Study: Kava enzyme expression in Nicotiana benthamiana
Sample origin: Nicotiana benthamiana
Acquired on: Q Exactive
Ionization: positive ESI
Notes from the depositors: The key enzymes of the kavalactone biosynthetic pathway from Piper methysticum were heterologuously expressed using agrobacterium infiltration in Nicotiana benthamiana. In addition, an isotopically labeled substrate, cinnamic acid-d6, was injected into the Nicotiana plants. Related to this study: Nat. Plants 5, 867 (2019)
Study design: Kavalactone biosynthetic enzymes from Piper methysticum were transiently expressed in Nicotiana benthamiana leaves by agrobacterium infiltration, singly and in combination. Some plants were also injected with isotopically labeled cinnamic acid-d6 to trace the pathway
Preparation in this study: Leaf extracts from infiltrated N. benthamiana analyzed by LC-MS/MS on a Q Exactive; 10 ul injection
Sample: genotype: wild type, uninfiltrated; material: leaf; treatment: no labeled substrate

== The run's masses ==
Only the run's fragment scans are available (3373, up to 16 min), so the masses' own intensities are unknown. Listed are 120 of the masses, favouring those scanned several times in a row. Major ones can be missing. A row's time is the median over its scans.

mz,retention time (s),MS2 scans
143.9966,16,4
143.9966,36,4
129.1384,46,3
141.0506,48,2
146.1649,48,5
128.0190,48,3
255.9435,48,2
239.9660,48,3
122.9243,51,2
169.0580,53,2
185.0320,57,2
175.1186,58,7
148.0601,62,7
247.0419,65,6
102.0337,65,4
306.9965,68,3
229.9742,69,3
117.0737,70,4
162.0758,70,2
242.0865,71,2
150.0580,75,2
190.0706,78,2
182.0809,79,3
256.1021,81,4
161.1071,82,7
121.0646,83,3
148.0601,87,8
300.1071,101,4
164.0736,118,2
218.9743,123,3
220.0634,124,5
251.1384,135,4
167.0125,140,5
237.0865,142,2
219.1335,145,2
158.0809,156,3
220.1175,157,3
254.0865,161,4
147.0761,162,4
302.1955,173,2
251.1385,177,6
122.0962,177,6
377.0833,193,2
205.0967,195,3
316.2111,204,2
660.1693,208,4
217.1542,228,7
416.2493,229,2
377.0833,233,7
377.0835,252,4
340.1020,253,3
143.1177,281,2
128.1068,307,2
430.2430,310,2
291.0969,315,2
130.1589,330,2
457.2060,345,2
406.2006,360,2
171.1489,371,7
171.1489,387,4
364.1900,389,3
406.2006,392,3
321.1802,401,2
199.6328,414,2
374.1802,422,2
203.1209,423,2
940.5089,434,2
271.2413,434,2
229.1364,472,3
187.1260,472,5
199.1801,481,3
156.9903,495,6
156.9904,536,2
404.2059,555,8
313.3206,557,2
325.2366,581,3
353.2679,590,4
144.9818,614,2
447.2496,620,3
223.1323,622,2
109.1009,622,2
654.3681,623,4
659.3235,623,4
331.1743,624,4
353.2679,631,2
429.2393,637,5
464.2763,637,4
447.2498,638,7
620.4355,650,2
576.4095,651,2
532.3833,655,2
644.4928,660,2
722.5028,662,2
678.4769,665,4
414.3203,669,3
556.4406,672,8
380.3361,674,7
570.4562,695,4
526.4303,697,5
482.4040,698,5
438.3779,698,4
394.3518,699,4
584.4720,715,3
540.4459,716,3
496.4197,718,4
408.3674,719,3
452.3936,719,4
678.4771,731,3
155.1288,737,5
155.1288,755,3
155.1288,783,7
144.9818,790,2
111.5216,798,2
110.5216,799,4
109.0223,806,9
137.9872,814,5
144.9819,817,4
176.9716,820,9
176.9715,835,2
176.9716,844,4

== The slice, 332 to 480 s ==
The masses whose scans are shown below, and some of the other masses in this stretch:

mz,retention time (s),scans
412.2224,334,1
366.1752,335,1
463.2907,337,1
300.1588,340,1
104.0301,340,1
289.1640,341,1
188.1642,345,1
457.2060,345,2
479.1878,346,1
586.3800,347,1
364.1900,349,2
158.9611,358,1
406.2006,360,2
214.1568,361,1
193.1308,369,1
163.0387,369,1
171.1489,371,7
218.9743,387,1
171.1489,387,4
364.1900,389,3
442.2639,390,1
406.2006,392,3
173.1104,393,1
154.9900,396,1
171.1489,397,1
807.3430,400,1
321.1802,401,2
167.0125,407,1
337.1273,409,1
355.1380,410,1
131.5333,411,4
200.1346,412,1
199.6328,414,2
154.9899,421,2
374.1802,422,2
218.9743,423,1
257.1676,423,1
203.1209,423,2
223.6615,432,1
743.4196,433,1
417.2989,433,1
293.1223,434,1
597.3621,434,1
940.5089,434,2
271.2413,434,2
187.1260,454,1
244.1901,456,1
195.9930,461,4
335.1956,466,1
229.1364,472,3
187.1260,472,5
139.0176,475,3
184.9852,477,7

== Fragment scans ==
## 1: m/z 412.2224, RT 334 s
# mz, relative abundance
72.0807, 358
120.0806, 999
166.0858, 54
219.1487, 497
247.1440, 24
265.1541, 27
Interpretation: Likely formula C23H29N3O4 ([M+H]+, ion C23H30N3O4+).
Assigned peaks:
72.0807 C4H10N+
120.0806 C8H10N+
166.0858 C9H12NO2+
219.1487 C13H19N2O+

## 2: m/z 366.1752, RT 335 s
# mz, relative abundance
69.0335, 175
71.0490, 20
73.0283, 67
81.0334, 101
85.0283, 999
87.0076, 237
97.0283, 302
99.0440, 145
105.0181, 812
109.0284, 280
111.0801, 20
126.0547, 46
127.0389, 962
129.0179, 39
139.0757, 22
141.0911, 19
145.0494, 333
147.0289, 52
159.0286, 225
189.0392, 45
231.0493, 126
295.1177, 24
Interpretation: Likely formula C15H24O9 ([M+NH4]+, ion C15H28NO9+).
Chance of each structure for C15H24O9 [M+NH4]+:
0.43 CCC=CCCOC1OC(COC(=O)CC(=O)O)C(O)C(O)C1O
0.57 other
Assigned peaks:
69.0335 C4H5O+
73.0283 C3H5O2+
81.0334 C5H5O+
85.0283 C4H5O2+
87.0076 C3H3O3+
97.0283 C5H5O2+
99.0440 C5H7O2+
105.0181 C3H5O4+
109.0284 C6H5O2+
127.0389 C6H7O3+
145.0494 C6H9O4+
147.0289 C5H7O5+
159.0286 C6H7O5+
189.0392 C7H9O6+

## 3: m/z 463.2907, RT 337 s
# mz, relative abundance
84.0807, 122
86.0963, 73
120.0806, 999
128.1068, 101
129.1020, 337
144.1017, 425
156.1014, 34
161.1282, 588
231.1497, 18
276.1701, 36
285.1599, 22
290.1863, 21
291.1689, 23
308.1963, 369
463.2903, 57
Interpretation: Likely formula C24H38N4O5 ([M+H]+, ion C24H39N4O5+).
Chance of each structure for C24H38N4O5 [M+H]+:
0.14 COC(=O)C(CCCCN)NC(=O)C(Cc1ccccc1)NC(=O)C(CC(C)C)NC(C)=O (in silico)
0.05 CCC(C)C(NC(C)=O)C(=O)NC(Cc1ccccc1)C(=O)NC(CCCCN)C(=O)OC (in silico)
0.81 other
Assigned peaks:
84.0807 C5H10N+
86.0963 C5H12N+
120.0806 C8H10N+
128.1068 C7H14NO+
129.1020 C6H13N2O+
144.1017 C7H14NO2+
161.1282 C7H17N2O2+
308.1963 C16H26N3O3+
463.2903 C24H39N4O5+ (precursor)

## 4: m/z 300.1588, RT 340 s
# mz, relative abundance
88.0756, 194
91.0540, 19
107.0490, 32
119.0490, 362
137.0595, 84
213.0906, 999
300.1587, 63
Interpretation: Likely formula C18H21NO3 ([M+H]+, ion C18H22NO3+).
Assigned peaks:
88.0756 C4H10NO+
119.0490 C8H7O+
137.0595 C8H9O2+
213.0906 C14H13O2+ (C4H9NO lost)
300.1587 C18H22NO3+ (precursor)

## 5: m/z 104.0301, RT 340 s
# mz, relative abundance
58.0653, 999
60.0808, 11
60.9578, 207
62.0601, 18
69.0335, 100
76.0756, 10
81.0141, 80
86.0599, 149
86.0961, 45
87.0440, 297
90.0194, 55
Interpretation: No annotation.

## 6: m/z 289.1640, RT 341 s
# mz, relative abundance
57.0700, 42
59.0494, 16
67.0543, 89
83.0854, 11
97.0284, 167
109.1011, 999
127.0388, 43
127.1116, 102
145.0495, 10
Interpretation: Composition C14H25O6+; not identified further.
Assigned peaks:
57.0700 C4H9+
67.0543 C5H7+
97.0284 C5H5O2+
109.1011 C8H13+
127.0388 C6H7O3+
127.1116 C8H15O+

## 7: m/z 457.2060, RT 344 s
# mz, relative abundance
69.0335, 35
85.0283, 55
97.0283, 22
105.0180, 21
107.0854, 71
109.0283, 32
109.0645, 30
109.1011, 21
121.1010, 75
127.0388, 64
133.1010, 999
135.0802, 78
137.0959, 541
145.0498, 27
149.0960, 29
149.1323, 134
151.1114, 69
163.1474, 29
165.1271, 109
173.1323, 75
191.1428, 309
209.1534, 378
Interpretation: Composition C22H33O10+; not identified further.
Assigned peaks:
85.0283 C4H5O2+
107.0854 C8H11+
121.1010 C9H13+
127.0388 C6H7O3+
133.1010 C10H13+
135.0802 C9H11O+
137.0959 C9H13O+
149.1323 C11H17+
151.1114 C10H15O+
165.1271 C11H17O+
173.1323 C13H17+
191.1428 C13H19O+
209.1534 C13H21O2+

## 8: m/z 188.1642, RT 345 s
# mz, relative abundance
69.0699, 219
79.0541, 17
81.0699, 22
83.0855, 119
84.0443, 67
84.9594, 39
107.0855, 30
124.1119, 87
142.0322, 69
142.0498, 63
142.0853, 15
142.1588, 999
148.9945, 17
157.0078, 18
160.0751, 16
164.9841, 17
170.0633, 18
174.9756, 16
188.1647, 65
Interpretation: [M+H]+ of C10H21NO2; best candidate, uncertain: 2-Aminodecanoic acid, CCCCCCCCC(N)C(=O)O. Class: Carboxylic acids and derivatives.
Chance of each structure for C10H21NO2 [M+H]+:
0.65 2-Aminodecanoic acid, CCCCCCCCC(N)C(=O)O
0.03 2-amino-8-methylnonanoic acid, CC(C)CCCCCC(N)C(=O)O
0.32 other
Assigned peaks:
69.0699 C5H9+
83.0855 C6H11+
84.0443 C4H6NO+
124.1119 C8H14N+
142.1588 C9H20N+ (CH2O2 lost)
188.1647 C10H22NO2+ (precursor)

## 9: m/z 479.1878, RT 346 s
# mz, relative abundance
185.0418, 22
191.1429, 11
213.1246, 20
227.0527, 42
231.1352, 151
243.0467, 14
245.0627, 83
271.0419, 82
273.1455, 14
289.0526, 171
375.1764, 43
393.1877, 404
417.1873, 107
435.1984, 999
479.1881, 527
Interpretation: Likely formula C22H32O10 ([M+Na]+, ion C22H32NaO10+).
Chance of each structure for C22H32O10 [M+Na]+:
0.16 CC1=CC(=O)CC(C)(C)C1C=CC(C)OC1OC(COC(=O)CC(=O)O)C(O)C(O)C1O (in silico)
0.84 other
Assigned peaks:
227.0527 C8H12NaO6+
231.1352 C13H20NaO2+
245.0627 C8H14NaO7+
271.0419 C9H12NaO8+
289.0526 C9H14NaO9+
375.1764 C19H28NaO6+
393.1877 C19H30NaO7+ (C3H2O3 lost)
417.1873 C21H30NaO7+ (CH2O3 lost)
435.1984 C21H32NaO8+ (CO2 lost)
479.1881 C22H32NaO10+ (precursor)

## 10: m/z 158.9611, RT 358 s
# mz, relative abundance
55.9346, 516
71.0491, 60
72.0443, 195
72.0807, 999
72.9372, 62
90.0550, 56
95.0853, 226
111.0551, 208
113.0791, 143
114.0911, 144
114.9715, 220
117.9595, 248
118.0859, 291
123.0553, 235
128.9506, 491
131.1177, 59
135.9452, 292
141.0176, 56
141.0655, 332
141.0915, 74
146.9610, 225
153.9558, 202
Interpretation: Mass differences fit CH2O to 128.9506, CO2 to 114.9715.

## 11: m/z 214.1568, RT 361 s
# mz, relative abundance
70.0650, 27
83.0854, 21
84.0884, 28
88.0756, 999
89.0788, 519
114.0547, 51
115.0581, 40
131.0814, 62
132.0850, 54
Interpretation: Low-mass fragments fit 131.0814 C5H11N2O2+, 88.0756 C4H10NO+.

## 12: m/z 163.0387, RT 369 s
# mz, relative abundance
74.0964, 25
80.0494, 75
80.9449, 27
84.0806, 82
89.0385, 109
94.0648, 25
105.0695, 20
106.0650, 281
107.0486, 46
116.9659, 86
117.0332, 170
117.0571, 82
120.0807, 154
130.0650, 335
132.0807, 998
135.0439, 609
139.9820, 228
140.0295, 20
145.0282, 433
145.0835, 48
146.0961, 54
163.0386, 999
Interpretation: Mass differences fit H2O to 145.0282, CO to 135.0439, CH2O2 to 117.0332, C2H2O3 to 89.0385. Low-mass fragments fit 89.0385 C7H5+, 84.0806 C5H10N+.

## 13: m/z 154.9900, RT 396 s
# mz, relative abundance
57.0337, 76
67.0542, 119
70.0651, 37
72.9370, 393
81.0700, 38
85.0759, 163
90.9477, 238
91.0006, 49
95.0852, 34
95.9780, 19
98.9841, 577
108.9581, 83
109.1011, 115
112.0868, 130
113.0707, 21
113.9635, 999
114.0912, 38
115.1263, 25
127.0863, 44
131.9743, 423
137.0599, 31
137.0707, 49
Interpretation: Reads as inorganic or metal-containing ion.

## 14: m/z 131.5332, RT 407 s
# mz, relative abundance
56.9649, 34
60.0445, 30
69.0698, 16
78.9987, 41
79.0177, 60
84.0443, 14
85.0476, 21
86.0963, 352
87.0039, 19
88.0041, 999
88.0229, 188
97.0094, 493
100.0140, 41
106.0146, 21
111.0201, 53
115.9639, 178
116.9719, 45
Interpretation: Unknown.

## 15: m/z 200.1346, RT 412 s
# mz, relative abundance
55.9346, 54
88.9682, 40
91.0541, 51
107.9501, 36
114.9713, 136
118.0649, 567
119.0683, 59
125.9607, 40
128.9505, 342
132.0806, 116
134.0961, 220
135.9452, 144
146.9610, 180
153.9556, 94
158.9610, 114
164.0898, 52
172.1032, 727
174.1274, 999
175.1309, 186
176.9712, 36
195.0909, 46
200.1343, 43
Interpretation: Mass differences fit C2H4 to 172.1032.

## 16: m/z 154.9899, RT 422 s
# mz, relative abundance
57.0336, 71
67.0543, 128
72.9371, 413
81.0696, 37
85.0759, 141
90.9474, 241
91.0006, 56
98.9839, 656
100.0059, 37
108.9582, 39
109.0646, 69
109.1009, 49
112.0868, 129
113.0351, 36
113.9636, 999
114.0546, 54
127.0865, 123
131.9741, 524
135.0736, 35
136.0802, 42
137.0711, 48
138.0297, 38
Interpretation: Reads as inorganic or metal-containing ion.

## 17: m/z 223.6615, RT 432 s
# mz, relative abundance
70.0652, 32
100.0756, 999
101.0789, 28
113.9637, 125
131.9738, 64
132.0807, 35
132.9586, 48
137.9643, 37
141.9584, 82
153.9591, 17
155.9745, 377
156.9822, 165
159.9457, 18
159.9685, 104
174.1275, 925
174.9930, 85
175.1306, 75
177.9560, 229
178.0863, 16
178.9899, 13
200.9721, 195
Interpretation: Unassigned.

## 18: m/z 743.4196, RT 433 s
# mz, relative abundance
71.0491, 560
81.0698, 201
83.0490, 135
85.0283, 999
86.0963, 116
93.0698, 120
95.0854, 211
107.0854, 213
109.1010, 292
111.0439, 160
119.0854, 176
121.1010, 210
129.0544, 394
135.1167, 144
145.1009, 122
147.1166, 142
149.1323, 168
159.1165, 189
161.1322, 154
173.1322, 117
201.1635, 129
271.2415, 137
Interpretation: Low-mass fragments fit 173.1322 C13H17+, 161.1322 C12H17+, 159.1165 C12H15+, 149.1323 C11H17+, 147.1166 C11H15+, 145.1009 C11H13+, 135.1167 C10H15+, 129.0544 C6H9O3+, 121.1010 C9H13+, 119.0854 C9H11+, 111.0439 C6H7O2+, 109.1010 C8H13+, 107.0854 C8H11+, 95.0854 C7H11+, 93.0698 C7H9+, 86.0963 C5H12N+, 85.0283 C4H5O2+, 83.0490 C5H7O+, 81.0698 C6H9+, 71.0491 C4H7O+.

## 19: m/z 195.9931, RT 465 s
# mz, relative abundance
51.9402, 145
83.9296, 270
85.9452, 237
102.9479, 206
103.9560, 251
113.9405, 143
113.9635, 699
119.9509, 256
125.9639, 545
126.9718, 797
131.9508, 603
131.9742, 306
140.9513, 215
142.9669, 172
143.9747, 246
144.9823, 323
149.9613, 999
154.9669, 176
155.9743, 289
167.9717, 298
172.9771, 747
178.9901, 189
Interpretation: Reads as inorganic or metal-containing ion.

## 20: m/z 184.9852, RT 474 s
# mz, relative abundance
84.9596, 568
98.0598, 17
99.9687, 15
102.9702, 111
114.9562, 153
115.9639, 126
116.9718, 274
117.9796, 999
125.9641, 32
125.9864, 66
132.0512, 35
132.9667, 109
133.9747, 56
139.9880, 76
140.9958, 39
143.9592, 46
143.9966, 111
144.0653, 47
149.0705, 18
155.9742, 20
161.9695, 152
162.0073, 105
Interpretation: Reads as inorganic or metal-containing ion.

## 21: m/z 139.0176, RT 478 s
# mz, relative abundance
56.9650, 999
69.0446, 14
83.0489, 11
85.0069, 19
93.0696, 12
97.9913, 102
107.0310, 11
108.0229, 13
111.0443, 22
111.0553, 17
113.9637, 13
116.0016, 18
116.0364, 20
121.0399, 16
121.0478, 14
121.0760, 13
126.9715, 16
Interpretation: Reads as calcium adduct ion (CaC4H7N2O+). A better scan would help confirm this.

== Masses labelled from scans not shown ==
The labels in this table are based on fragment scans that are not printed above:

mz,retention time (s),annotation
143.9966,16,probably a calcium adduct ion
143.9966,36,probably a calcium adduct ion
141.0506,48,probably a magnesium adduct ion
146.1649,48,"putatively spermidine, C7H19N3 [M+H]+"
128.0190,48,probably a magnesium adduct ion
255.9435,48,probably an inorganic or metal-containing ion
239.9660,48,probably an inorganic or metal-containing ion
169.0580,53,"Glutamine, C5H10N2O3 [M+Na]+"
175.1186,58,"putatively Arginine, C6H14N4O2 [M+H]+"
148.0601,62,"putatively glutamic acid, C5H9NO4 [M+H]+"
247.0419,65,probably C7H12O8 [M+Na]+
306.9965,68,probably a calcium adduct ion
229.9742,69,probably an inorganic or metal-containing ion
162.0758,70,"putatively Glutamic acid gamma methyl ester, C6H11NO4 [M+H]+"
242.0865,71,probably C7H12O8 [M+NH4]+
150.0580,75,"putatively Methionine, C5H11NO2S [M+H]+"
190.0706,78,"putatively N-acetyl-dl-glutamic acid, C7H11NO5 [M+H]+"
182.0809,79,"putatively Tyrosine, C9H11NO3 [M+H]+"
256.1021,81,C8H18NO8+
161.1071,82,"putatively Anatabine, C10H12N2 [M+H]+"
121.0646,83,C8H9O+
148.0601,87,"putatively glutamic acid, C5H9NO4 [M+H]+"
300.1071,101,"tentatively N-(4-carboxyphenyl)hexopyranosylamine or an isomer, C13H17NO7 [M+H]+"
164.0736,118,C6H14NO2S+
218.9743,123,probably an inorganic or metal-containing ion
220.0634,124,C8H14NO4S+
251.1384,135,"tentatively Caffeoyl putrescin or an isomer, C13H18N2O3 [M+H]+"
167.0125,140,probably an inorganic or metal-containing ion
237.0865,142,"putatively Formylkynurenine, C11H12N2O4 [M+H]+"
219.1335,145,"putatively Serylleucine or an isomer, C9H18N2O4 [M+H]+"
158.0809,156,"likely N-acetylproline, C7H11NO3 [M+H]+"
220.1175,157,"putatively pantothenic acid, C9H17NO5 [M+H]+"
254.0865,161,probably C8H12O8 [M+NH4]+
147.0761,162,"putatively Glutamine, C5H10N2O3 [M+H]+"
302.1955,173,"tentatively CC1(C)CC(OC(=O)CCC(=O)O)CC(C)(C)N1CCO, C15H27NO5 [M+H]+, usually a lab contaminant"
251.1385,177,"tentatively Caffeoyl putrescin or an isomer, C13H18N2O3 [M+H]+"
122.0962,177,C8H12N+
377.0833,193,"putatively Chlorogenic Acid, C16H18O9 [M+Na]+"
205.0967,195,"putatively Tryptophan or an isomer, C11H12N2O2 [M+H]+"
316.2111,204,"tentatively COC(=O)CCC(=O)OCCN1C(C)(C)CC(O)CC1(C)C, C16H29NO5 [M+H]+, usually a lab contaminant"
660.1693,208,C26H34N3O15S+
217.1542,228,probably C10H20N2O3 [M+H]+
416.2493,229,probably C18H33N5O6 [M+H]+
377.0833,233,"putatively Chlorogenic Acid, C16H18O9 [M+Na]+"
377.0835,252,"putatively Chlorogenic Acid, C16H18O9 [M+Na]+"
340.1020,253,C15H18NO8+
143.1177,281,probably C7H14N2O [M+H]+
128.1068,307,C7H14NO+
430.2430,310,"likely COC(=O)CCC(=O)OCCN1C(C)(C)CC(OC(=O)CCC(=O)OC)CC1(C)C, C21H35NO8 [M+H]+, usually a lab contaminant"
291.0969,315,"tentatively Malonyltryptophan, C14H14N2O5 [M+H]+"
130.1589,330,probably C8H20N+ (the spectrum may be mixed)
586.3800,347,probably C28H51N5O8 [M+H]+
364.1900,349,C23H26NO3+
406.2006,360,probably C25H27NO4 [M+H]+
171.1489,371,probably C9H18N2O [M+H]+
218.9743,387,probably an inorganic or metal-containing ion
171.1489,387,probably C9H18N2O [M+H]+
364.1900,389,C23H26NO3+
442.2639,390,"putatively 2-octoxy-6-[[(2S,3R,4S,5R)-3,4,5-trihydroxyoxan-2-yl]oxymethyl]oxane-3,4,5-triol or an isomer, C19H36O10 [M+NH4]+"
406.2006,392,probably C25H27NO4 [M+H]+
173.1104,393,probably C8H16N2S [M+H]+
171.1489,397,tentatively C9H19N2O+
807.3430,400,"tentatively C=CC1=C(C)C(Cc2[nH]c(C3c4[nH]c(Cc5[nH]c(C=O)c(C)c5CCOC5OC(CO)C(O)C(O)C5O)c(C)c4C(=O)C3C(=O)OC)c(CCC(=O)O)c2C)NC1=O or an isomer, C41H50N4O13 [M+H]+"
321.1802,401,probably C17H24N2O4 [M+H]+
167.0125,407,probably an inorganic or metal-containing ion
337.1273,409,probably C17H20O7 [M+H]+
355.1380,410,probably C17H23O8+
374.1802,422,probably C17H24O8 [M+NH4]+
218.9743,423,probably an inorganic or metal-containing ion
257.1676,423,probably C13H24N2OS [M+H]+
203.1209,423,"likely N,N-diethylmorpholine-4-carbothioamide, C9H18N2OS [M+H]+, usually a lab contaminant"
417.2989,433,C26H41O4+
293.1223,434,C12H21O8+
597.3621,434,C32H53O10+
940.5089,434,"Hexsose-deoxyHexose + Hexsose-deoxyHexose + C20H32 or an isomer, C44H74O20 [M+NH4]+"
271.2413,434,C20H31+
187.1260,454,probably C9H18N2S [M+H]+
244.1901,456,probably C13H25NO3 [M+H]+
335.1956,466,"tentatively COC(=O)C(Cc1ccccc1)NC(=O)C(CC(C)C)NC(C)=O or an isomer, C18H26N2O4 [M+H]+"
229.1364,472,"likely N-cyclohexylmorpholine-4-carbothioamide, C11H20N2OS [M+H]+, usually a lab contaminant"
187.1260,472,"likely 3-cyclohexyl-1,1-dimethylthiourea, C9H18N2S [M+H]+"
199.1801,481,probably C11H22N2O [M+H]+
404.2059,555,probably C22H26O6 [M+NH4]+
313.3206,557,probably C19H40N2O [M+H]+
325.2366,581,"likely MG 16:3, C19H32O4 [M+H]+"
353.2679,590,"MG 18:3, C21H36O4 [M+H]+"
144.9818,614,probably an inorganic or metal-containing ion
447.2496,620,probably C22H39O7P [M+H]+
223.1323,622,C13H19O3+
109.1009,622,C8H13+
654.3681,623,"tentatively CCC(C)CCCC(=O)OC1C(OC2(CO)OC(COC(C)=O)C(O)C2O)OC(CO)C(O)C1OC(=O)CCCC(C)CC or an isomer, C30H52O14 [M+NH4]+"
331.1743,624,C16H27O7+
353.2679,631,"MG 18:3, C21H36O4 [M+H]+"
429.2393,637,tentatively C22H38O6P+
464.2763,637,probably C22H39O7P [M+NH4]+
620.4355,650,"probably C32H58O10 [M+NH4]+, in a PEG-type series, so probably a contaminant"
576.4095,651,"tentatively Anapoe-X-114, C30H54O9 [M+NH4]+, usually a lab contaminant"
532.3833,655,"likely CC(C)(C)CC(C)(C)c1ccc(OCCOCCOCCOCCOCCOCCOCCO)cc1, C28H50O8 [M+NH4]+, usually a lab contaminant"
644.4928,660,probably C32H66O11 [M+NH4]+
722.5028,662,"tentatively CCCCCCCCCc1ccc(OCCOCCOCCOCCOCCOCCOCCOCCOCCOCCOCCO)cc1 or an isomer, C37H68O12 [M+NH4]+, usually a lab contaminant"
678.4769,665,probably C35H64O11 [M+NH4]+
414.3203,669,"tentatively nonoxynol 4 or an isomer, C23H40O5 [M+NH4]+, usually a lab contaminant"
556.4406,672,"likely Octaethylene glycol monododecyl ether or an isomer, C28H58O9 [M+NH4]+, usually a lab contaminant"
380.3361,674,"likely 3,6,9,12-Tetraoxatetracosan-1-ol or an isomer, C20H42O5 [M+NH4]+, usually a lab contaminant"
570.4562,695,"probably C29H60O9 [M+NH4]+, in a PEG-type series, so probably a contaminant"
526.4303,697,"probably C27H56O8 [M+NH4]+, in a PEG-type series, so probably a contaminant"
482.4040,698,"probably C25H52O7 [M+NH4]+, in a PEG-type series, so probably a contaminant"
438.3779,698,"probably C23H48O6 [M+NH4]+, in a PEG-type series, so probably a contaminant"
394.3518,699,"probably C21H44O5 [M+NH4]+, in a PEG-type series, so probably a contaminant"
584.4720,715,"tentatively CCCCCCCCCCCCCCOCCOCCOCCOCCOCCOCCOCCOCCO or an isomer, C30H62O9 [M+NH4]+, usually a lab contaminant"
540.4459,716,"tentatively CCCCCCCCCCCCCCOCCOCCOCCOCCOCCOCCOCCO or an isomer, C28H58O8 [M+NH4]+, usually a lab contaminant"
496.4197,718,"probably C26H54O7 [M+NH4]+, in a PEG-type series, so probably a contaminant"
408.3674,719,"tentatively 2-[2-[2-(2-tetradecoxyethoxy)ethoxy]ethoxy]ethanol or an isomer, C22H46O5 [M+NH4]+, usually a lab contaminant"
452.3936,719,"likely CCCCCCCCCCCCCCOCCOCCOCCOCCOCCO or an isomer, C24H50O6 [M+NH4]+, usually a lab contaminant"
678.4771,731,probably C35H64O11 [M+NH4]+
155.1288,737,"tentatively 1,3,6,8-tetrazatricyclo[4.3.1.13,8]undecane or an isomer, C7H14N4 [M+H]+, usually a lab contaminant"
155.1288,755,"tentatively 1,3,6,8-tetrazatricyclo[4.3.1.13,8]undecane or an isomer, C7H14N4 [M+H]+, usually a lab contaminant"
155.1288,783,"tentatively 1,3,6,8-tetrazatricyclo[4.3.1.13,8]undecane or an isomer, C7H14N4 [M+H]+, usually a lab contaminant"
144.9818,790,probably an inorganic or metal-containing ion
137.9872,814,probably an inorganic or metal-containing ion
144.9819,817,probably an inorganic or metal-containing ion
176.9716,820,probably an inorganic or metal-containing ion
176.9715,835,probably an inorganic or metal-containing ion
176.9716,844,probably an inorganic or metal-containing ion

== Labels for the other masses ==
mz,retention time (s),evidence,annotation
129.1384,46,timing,probably [M+H-NH3]+ of the molecule that gives 146.1649 (putatively spermidine)
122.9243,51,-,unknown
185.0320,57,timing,probably [M+K]+ of the molecule that gives 169.0580 (Glutamine)
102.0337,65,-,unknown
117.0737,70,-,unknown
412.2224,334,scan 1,probably C23H29N3O4 [M+H]+
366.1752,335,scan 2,probably C15H24O9 [M+NH4]+
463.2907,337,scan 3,probably C24H38N4O5 [M+H]+
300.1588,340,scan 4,probably C18H21NO3 [M+H]+
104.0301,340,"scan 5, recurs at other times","unknown (perhaps background, or a peak's tail)"
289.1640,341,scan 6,C14H25O6+
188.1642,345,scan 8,"tentatively 2-Aminodecanoic acid, C10H21NO2 [M+H]+"
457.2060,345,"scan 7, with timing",probably [M+H]+ of the molecule that gives 479.1878 (C22H32O10)
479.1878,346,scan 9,probably C22H32O10 [M+Na]+
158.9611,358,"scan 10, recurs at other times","unknown (perhaps background, or a peak's tail)"
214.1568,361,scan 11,unknown
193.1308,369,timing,probably [M+Na]+ of the molecule that gives 171.1489 (C9H18N2O)
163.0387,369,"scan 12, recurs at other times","unknown (perhaps background, or a peak's tail)"
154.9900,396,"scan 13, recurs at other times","probably an inorganic or metal-containing ion (perhaps background, or a peak's tail)"
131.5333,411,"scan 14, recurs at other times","unknown (perhaps background, or a peak's tail)"
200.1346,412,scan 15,unknown
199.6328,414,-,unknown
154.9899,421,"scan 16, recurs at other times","probably an inorganic or metal-containing ion (perhaps background, or a peak's tail)"
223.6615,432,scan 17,unknown
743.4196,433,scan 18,unknown
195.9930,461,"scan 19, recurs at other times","probably an inorganic or metal-containing ion (perhaps background, or a peak's tail)"
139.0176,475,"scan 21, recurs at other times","probably a calcium adduct ion (perhaps background, or a peak's tail)"
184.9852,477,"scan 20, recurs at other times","probably an inorganic or metal-containing ion (perhaps background, or a peak's tail)"
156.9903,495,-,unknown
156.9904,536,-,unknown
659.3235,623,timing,probably [M+Na]+ of the molecule that gives 654.3681 (C30H52O14)
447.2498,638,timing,probably [M+H]+ of the molecule that gives 464.2763 (C22H39O7P)
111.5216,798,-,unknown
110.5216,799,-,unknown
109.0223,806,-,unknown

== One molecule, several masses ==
- At 48 s, 2 masses probably come from one molecule, putatively spermidine (C7H19N3): 146.1649 [M+H]+ and 129.1384 [M+H-NH3]+.
- At 53 s, 2 masses probably come from one molecule, Glutamine (C5H10N2O3): 169.0580 [M+Na]+ and 185.0320 [M+K]+.
- At 346 s, 2 masses probably come from one molecule, C22H32O10: 479.1878 [M+Na]+ and 457.2060 [M+H]+.
- At 371 s, 2 masses probably come from one molecule, C9H18N2O: 171.1489 [M+H]+ and 193.1308 [M+Na]+.
- At 623 s, 2 masses probably come from one molecule, tentatively CCC(C)CCCC(=O)OC1C(OC2(CO)OC(COC(C)=O)C(O)C2O)OC(CO)C(O)C1OC(=O)CCCC(C)CC or an isomer (C30H52O14): 654.3681 [M+NH4]+ and 659.3235 [M+Na]+.
- At 637 s, 2 masses probably come from one molecule, C22H39O7P: 464.2763 [M+NH4]+ and 447.2498 [M+H]+.